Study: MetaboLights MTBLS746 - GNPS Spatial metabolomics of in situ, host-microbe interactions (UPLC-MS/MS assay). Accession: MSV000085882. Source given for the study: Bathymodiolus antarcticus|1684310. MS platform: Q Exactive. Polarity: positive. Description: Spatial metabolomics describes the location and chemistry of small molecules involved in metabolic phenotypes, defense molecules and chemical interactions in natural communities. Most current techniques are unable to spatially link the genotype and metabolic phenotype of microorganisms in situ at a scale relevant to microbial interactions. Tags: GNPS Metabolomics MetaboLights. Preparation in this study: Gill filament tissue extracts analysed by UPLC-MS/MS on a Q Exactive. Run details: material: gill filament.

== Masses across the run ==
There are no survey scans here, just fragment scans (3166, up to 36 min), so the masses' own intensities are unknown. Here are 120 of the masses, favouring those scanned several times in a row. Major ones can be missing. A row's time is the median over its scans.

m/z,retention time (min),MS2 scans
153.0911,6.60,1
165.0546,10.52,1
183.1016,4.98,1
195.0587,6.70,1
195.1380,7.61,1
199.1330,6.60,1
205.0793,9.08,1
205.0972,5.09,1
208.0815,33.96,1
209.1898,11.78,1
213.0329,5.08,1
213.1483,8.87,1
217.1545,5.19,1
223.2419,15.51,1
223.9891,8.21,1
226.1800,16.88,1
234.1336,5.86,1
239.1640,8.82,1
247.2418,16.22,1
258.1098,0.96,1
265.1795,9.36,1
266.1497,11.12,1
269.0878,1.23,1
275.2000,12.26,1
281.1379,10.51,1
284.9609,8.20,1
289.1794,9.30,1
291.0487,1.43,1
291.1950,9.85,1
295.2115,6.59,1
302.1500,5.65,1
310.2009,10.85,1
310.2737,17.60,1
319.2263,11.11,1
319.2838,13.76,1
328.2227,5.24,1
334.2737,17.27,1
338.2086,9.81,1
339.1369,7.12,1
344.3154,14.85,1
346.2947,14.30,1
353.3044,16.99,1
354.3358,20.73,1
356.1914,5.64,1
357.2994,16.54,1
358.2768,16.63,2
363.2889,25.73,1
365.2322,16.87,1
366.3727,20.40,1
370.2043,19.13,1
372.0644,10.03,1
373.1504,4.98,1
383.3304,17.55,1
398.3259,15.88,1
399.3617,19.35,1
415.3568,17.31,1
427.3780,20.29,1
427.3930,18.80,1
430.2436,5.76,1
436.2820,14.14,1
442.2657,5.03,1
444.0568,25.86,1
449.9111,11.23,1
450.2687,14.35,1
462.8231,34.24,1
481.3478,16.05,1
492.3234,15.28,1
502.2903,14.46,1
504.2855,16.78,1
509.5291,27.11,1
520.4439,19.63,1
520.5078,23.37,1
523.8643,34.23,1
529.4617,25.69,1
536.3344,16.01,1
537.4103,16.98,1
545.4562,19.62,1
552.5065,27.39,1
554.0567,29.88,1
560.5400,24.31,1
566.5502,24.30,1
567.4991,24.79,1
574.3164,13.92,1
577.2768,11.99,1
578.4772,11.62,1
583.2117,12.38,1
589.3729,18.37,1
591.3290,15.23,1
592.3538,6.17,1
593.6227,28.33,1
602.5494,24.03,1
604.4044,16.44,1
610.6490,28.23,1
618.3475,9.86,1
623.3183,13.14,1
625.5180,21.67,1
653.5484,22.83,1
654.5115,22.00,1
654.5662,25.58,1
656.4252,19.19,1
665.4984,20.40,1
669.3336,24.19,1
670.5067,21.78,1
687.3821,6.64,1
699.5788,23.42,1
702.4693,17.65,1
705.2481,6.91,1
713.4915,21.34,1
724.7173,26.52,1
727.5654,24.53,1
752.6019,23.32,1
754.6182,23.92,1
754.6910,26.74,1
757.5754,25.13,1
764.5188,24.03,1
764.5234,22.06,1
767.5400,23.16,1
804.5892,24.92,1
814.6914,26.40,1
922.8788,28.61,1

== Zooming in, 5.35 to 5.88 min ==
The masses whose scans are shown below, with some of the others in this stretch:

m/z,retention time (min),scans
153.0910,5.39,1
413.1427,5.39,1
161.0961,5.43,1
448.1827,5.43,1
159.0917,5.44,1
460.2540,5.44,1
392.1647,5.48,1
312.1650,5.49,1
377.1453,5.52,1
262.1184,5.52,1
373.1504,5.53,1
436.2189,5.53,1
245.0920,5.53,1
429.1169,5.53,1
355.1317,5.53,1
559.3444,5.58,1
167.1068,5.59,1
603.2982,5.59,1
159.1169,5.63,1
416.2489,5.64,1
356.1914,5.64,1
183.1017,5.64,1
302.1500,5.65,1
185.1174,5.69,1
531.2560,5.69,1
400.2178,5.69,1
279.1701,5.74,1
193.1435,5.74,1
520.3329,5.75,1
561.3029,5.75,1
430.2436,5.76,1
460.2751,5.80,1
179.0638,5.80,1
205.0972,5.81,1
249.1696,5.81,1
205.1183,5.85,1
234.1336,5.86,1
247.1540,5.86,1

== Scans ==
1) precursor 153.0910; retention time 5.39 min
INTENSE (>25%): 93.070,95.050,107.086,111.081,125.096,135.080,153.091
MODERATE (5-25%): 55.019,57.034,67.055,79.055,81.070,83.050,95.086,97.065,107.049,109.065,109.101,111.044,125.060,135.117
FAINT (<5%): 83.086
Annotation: The ion is C9H13O2+. Estimated probability 1.00.
Peak formulas, by exact mass: 55.019 = C3H3O+ (C6H10O lost); 57.034 = C3H5O+ (C6H8O lost); 67.055 = C5H7+ (C4H6O2 lost); 79.055 = C6H7+ (C3H6O2 lost); 81.070 = C6H9+ (C3H4O2 lost); 83.050 = C5H7O+ (C4H6O lost); 83.086 = C6H11+ (C3H2O2 lost); 93.070 = C7H9+ (C2H4O2 lost); 95.050 = C6H7O+ (C3H6O lost); 95.086 = C7H11+ (C2H2O2 lost); 97.065 = C6H9O+ (C3H4O lost); 107.049 = C7H7O+ (C2H6O lost); 107.086 = C8H11+ (CH2O2 lost); 109.065 = C7H9O+ (C2H4O lost); 109.101 = C8H13+ (CO2 lost); 111.044 = C6H7O2+ (C3H6 lost); 111.081 = C7H11O+ (C2H2O lost); 125.060 = C7H9O2+ (C2H4 lost); 125.096 = C8H13O+ (CO lost); 135.080 = C9H11O+ (H2O lost); 153.091 = precursor

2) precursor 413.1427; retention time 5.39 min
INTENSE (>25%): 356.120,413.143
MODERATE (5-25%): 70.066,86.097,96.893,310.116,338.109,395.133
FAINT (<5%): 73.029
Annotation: Mass differences fit H2O to 395.133. Fragments with one fitting formula: 86.097 C5H12N+, 73.029 C3H5O2+, 70.066 C4H8N+. Often a marker: 86.097 (leucine or isoleucine immonium), 70.066 (proline immonium); isomers are possible. Tentative formulas, best first: C21H19F2N4O3+, score 0.35. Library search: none.

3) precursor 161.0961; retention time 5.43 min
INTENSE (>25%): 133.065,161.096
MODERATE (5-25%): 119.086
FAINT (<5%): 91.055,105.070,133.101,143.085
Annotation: The ion is C11H13O+. Estimated probability 1.00.
Peak formulas, by exact mass: 105.070 = C8H9+ (C3H4O lost); 119.086 = C9H11+ (C2H2O lost); 133.065 = C9H9O+ (C2H4 lost); 133.101 = C10H13+ (CO lost); 161.096 = precursor

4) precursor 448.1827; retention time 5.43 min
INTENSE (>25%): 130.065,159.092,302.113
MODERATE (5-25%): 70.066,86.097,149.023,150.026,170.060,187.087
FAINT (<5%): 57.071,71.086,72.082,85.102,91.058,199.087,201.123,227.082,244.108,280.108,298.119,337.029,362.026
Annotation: Ion formula probably C20H26N5O7+. The call may need more than this one scan. Estimated probability 0.62.
Structure candidates for C20H25N5O7 [M+H]+, most likely first: NC(Cc1cnc[nH]1)C(=O)NC(Cc1ccc(O)cc1)C(=O)NC(CCC(=O)O)C(=O)O (35%); none of these (65%)
Peak formulas, by exact mass: 57.071 = C4H9+; 70.066 = C4H8N+; 71.086 = C5H11+; 85.102 = C6H13+; 86.097 = C5H12N+; 130.065 = C9H8N+; 149.023 = C8H5O3+; 159.092 = C10H11N2+; 170.060 = C11H8NO+; 187.087 = C11H11N2O+; 227.082 = C13H11N2O2+; 298.119 = C16H16N3O3+

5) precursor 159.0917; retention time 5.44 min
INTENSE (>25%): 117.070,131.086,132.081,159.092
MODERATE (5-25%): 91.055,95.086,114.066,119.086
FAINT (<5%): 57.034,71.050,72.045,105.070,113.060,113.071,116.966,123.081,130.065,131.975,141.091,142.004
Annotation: Likely formula C10H10N2 ([M+H]+, ion C10H11N2+).

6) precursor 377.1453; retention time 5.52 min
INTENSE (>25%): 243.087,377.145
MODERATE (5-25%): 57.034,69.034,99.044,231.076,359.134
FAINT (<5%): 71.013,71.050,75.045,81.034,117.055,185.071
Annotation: Riboflavin, C17H20N4O6, [M+H]+, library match (level 2). SMILES Cc1cc2nc3c(=O)[nH]c(=O)nc-3n(CC(O)C(O)C(O)CO)c2cc1C.
Peak formulas, by exact mass: 57.034 = C3H5O+; 69.034 = C4H5O+; 71.013 = C3H3O2+; 71.050 = C4H7O+; 75.045 = C3H7O2+; 81.034 = C5H5O+; 99.044 = C5H7O2+; 117.055 = C5H9O3+; 377.145 = precursor

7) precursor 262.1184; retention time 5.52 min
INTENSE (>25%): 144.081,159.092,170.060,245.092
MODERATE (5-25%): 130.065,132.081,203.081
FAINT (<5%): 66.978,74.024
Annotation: Level 2: Trp-gly | C13H15N3O3 | [M+H]+ | NC(Cc1c[nH]c2ccccc12)C(=O)NCC(=O)O. Class: Organic acids and derivatives / Carboxylic acids and derivatives.
Peak formulas, by exact mass: 74.024 = C2H4NO2+; 130.065 = C9H8N+ indolylmethyl (quinolinium); 132.081 = C9H10N+ (piece *Cc1c[nH]c2ccccc12); 144.081 = C10H10N+; 159.092 = C10H11N2+ tryptophan immonium; 170.060 = C11H8NO+ (C2H8N2O2 lost); 203.081 = C11H11N2O2+ (C2H5NO lost); 245.092 = C13H13N2O3+ (NH3 lost)

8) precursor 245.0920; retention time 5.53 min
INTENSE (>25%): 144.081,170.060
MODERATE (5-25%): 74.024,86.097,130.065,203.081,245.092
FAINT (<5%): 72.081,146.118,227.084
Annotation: Elutes with scan 7, and together they fit one molecule, C13H15N3O3, as [M+H]+ there and [M+H-NH3]+ here. So this ion is probably C13H13N2O3+.
Peak formulas, by exact mass: 74.024 = C2H4NO2+; 130.065 = C9H8N+; 144.081 = C10H10N+; 170.060 = C11H8NO+ (C2H5NO2 lost); 203.081 = C11H11N2O2+ (C2H2O lost); 245.092 = precursor

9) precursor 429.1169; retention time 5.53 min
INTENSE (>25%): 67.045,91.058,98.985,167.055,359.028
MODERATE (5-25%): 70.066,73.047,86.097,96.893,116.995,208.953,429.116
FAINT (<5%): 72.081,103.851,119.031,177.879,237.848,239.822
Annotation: Fragments with one fitting formula: 86.097 C5H12N+, 70.066 C4H8N+. Often a marker: 86.097 (leucine or isoleucine immonium); isomers are possible. Formula: undetermined. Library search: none.

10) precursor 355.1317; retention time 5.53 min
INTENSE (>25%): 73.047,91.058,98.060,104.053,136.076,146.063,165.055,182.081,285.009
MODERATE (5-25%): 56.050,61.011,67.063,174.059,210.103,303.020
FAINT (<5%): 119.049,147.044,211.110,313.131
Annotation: Likely formula C16H22N2O5S ([M+H]+, ion C16H23N2O5S+). Estimated probability 1.00. Likely class: Carboxylic acids and derivatives.
Structure candidates for C16H22N2O5S [M+H]+, most likely first: N-acetyl-methionyl-tyrosine, CSCCC(NC(C)=O)C(=O)NC(Cc1ccc(O)cc1)C(=O)O (55%); none of these (45%)
Peak formulas, by exact mass: 56.050 = C3H6N+; 61.011 = C2H5S+; 91.058 = C4H11S+; 98.060 = C5H8NO+; 104.053 = C4H10NS+; 136.076 = C8H10NO+; 146.063 = C6H12NOS+; 165.055 = C9H9O3+; 174.059 = C7H12NO2S+; 182.081 = C9H12NO3+

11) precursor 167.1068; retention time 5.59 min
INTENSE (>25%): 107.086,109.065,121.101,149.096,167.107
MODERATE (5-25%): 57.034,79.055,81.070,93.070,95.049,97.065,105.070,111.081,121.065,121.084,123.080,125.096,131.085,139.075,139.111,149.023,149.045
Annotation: The ion is C10H15O2+. Estimated probability 1.00.
Peak formulas, by exact mass: 57.034 = C3H5O+; 79.055 = C6H7+ (C4H8O2 lost); 81.070 = C6H9+ (C4H6O2 lost); 93.070 = C7H9+ (C3H6O2 lost); 95.049 = C6H7O+ (C4H8O lost); 97.065 = C6H9O+ (C4H6O lost); 105.070 = C8H9+ (C2H6O2 lost); 107.086 = C8H11+ (C2H4O2 lost); 109.065 = C7H9O+ (C3H6O lost); 111.081 = C7H11O+ (C3H4O lost); 121.065 = C8H9O+ (C2H6O lost); 121.101 = C9H13+ (CH2O2 lost); 123.080 = C8H11O+ (C2H4O lost); 125.096 = C8H13O+ (C2H2O lost); 131.085 = C10H11+ (2 H2O lost); 139.075 = C8H11O2+ (C2H4 lost); 139.111 = C9H15O+ (CO lost); 149.096 = C10H13O+ (H2O lost); 167.107 = precursor

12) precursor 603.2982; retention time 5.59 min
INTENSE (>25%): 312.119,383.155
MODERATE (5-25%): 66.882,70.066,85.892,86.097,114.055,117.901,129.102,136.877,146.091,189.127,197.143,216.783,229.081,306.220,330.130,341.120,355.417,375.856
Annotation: Fragments with one fitting formula: 129.102 C6H13N2O+, 114.055 C5H8NO2+, 86.097 C5H12N+, 70.066 C4H8N+. Formula: undetermined. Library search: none.

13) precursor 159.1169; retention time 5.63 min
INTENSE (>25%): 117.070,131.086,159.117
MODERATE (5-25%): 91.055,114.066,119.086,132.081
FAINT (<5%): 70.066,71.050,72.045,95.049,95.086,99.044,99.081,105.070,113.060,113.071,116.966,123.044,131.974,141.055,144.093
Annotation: The ion is C12H15+. Estimated probability 0.97.
Peak formulas, by exact mass: 91.055 = C7H7+ (C5H8 lost); 95.086 = C7H11+ (C5H4 lost); 105.070 = C8H9+ (C4H6 lost); 117.070 = C9H9+ (C3H6 lost); 119.086 = C9H11+ (C3H4 lost); 131.086 = C10H11+ (C2H4 lost); 159.117 = precursor

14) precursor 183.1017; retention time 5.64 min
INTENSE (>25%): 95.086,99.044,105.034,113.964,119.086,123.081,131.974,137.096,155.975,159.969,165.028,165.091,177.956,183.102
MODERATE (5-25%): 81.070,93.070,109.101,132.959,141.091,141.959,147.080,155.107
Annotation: Likely formula C10H14O3 ([M+H]+, ion C10H15O3+). Estimated probability 0.74.
Peak formulas, by exact mass: 81.070 = C6H9+; 93.070 = C7H9+ (C3H6O3 lost); 95.086 = C7H11+ (C3H4O3 lost); 99.044 = C5H7O2+ (C5H8O lost); 105.034 = C7H5O+; 109.101 = C8H13+ (C2H2O3 lost); 119.086 = C9H11+ (CH2O2 + H2O lost); 123.081 = C8H11O+ (C2H4O2 lost); 137.096 = C9H13O+ (CH2O2 lost); 141.091 = C8H13O2+ (C2H2O lost); 147.080 = C10H11O+ (2 H2O lost); 155.107 = C9H15O2+ (CO lost); 165.091 = C10H13O2+ (H2O lost); 183.102 = precursor

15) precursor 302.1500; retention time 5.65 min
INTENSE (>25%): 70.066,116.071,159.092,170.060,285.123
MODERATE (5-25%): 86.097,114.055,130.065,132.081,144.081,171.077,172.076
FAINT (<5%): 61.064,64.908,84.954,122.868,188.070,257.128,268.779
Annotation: [M+H]+ of C16H19N3O3: trp-pro, NC(Cc1c[nH]c2ccccc12)C(=O)N1CCCC1C(=O)O, or an isomer much like it. Estimated probability 0.94. Likely class: Carboxylic acids and derivatives.
Peak formulas, by exact mass: 70.066 = C4H8N+; 86.097 = C5H12N+; 114.055 = C5H8NO2+; 116.071 = C5H10NO2+; 130.065 = C9H8N+; 132.081 = C9H10N+; 144.081 = C10H10N+; 159.092 = C10H11N2+; 170.060 = C11H8NO+; 171.077 = C7H11N2O3+; 172.076 = C11H10NO+; 188.070 = C11H10NO2+; 257.128 = C15H17N2O2+ (CH3NO lost)

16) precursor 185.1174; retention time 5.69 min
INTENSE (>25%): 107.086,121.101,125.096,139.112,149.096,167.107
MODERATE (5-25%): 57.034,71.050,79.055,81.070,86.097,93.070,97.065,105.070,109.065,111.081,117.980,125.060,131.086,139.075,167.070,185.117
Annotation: Likely formula C10H16O3 ([M+H]+, ion C10H17O3+). Estimated probability 0.83.
Peak formulas, by exact mass: 57.034 = C3H5O+; 71.050 = C4H7O+; 79.055 = C6H7+; 81.070 = C6H9+; 93.070 = C7H9+ (C3H8O3 lost); 97.065 = C6H9O+ (C4H8O2 lost); 105.070 = C8H9+; 107.086 = C8H11+ (C2H6O3 lost); 109.065 = C7H9O+ (C3H8O2 lost); 111.081 = C7H11O+ (C3H6O2 lost); 121.101 = C9H13+ (CH2O2 + H2O lost); 125.060 = C7H9O2+ (C3H8O lost); 125.096 = C8H13O+ (C2H4O2 lost); 131.086 = C10H11+ (3 H2O lost); 139.075 = C8H11O2+ (C2H6O lost); 139.112 = C9H15O+ (CH2O2 lost); 149.096 = C10H13O+ (2 H2O lost); 167.107 = C10H15O2+ (H2O lost); 185.117 = precursor

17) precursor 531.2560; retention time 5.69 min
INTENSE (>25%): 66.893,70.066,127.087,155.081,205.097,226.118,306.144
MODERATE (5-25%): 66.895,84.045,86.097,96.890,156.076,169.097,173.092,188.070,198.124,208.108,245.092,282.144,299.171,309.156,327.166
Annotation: Fragments with one fitting formula: 173.092 C7H13N2O3+, 169.097 C8H13N2O2+, 155.081 C7H11N2O2+, 127.087 C6H11N2O+, 86.097 C5H12N+, 84.045 C4H6NO+, 70.066 C4H8N+. Often a marker: 70.066 (proline immonium); isomers are possible. Formula: undetermined. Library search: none.

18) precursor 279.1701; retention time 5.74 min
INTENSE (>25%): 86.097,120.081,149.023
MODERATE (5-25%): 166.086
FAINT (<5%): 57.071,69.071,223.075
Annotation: Likely formula C15H22N2O3 ([M+H]+, ion C15H23N2O3+). Estimated probability 1.00.
Structure candidates for C15H22N2O3 [M+H]+, most likely first: H-Ile-Phe, CCC(C)C(N)C(=O)NC(Cc1ccccc1)C(=O)O (17%); H-Leu-Phe-OH, CC(C)CC(N)C(=O)NC(Cc1ccccc1)C(=O)O (6%); none of these (77%)
Peak formulas, by exact mass: 86.097 = C5H12N+; 120.081 = C8H10N+; 149.023 = C8H5O3+; 166.086 = C9H12NO2+

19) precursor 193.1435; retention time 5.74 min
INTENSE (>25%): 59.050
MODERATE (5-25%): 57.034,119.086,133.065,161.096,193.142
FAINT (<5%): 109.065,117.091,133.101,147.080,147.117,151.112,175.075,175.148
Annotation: Likely formula C9H20O4 ([M+H]+, ion C9H21O4+). Estimated probability 0.93. Likely class: Organooxygen compounds.
Structure candidates for C9H20O4 [M+H]+, most likely first: 2-[2-(2-hydroxypropoxy)propoxy]propan-1-ol, CC(O)COC(C)COC(C)CO (22%); 3-[3-(3-hydroxypropoxy)propoxy]propan-1-ol, OCCCOCCCOCCCO (8%); 1-[2-(2-hydroxypropoxy)propoxy]propan-2-ol, CC(O)COCC(C)OCC(C)O (3%); none of these (67%)
Peak formulas, by exact mass: 57.034 = C3H5O+; 59.050 = C3H7O+; 117.091 = C6H13O2+ (C3H8O2 lost); 193.142 = precursor

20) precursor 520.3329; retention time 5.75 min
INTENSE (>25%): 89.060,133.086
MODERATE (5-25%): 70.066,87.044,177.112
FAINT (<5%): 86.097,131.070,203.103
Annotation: The ion is C22H50NO12+. Estimated probability 0.98. Likely class: Organooxygen compounds.
Peak formulas, by exact mass: 87.044 = C4H7O2+; 89.060 = C4H9O2+; 133.086 = C6H13O3+; 177.112 = C8H17O4+

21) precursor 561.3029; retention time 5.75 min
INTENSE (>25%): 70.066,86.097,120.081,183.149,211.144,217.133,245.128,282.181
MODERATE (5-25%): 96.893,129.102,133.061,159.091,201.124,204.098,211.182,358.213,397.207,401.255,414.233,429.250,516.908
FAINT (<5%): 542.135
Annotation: Fragments with one fitting formula: 129.102 C6H13N2O+, 120.081 C8H10N+, 86.097 C5H12N+, 70.066 C4H8N+. Often a marker: 120.081 (phenylalanine immonium), 86.097 (leucine or isoleucine immonium), 70.066 (proline immonium); isomers are possible. Formula: undetermined. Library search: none.

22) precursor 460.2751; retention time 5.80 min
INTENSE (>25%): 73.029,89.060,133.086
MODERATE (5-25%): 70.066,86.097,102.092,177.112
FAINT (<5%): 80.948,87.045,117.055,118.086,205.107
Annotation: Likely formula C19H38O11 ([M+NH4]+, ion C19H42NO11+). Estimated probability 0.95. Likely class: Carboxylic acids and derivatives.
Structure candidates for C19H38O11 [M+NH4]+, most likely first: O=COCCOCCOCCOCCOCCOCCOCCOCCOCCO (in silico) (21%); none of these (79%)
Peak formulas, by exact mass: 73.029 = C3H5O2+; 89.060 = C4H9O2+; 133.086 = C6H13O3+; 177.112 = C8H17O4+

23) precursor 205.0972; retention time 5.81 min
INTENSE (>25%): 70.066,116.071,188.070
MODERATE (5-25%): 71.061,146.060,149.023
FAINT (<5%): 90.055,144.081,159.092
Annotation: Tentatively Tryptophan, NC(Cc1c[nH]c2ccccc12)C(=O)O or a related isomer (C11H12N2O2, [M+H]+). Estimated probability 0.57.
Structure candidates for C11H12N2O2 [M+H]+, most likely first: Tryptophan, NC(Cc1c[nH]c2ccccc12)C(=O)O (26%); 2-(1H-indol-3-ylmethylamino)acetic acid, O=C(O)CNCc1c[nH]c2ccccc12 (4%); none of these (70%)
Peak formulas, by exact mass: 70.066 = C4H8N+; 71.061 = C3H7N2+; 116.071 = C5H10NO2+ (C6H3N lost); 146.060 = C9H8NO+ (C2H5NO lost); 188.070 = C11H10NO2+ (NH3 lost)

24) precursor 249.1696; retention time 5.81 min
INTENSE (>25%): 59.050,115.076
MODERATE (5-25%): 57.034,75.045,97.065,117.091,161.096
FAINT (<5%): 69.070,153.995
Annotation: Likely formula C12H24O5 ([M+H]+, ion C12H25O5+). Estimated probability 0.98. Likely class: Organooxygen compounds.
Peak formulas, by exact mass: 57.034 = C3H5O+; 59.050 = C3H7O+; 75.045 = C3H7O2+; 97.065 = C6H9O+; 115.076 = C6H11O2+; 117.091 = C6H13O2+; 161.096 = C11H13O+

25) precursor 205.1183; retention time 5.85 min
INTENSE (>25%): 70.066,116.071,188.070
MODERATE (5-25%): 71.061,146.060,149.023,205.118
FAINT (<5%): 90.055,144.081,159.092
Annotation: Ion formula probably C8H17N2O4+. The call may need more than this one scan. Estimated probability 0.84.
Peak formulas, by exact mass: 70.066 = C4H8N+; 71.061 = C3H7N2+; 116.071 = C5H10NO2+ (C3H7NO2 lost); 205.118 = precursor

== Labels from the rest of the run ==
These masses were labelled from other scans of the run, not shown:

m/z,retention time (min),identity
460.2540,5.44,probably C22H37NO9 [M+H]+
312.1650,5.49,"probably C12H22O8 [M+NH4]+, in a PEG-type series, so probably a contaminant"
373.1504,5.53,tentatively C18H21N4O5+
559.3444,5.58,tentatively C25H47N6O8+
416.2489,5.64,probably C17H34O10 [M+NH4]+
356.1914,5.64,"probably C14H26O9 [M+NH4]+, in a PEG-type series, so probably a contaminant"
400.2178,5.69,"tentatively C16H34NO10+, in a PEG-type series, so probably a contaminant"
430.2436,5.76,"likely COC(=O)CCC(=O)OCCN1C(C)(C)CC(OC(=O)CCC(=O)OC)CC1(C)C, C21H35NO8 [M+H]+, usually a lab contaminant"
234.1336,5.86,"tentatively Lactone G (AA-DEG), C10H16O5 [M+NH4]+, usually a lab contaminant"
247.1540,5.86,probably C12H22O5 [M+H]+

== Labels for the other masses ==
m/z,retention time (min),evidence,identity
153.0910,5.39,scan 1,C9H13O2+
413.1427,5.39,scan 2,unknown
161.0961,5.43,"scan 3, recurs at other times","C11H13O+ (perhaps background, or a peak's tail)"
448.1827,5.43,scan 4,tentatively C20H26N5O7+
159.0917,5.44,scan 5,probably C10H10N2 [M+H]+
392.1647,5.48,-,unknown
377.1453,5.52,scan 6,"putatively Riboflavin, C17H20N4O6 [M+H]+"
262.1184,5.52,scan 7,"putatively Trp-gly, C13H15N3O3 [M+H]+"
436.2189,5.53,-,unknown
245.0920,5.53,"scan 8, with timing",probably [M+H-NH3]+ of the molecule that gives 262.1184 (putatively Trp-gly)
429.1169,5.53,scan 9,unknown
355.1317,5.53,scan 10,probably C16H22N2O5S [M+H]+
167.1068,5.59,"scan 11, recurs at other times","C10H15O2+ (perhaps background, or a peak's tail)"
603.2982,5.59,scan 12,unknown
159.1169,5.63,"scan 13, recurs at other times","C12H15+ (perhaps background, or a peak's tail)"
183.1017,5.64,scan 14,probably C10H14O3 [M+H]+
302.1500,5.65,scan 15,"trp-pro or an isomer, C16H19N3O3 [M+H]+"
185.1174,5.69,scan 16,probably C10H16O3 [M+H]+
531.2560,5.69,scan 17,unknown
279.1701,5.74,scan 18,probably C15H22N2O3 [M+H]+
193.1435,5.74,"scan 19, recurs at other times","probably C9H20O4 [M+H]+ (perhaps background, or a peak's tail)"
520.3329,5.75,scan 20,C22H50NO12+
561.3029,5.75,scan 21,unknown
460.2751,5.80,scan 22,probably C19H38O11 [M+NH4]+
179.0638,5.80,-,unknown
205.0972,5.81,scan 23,"tentatively Tryptophan or an isomer, C11H12N2O2 [M+H]+"
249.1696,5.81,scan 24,probably C12H24O5 [M+H]+
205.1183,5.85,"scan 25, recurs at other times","tentatively C8H17N2O4+ (perhaps background, or a peak's tail)"

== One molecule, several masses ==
- At 5.52 min, 2 masses probably come from one molecule, putatively Trp-gly (C13H15N3O3): 262.1184 [M+H]+ and 245.0920 [M+H-NH3]+.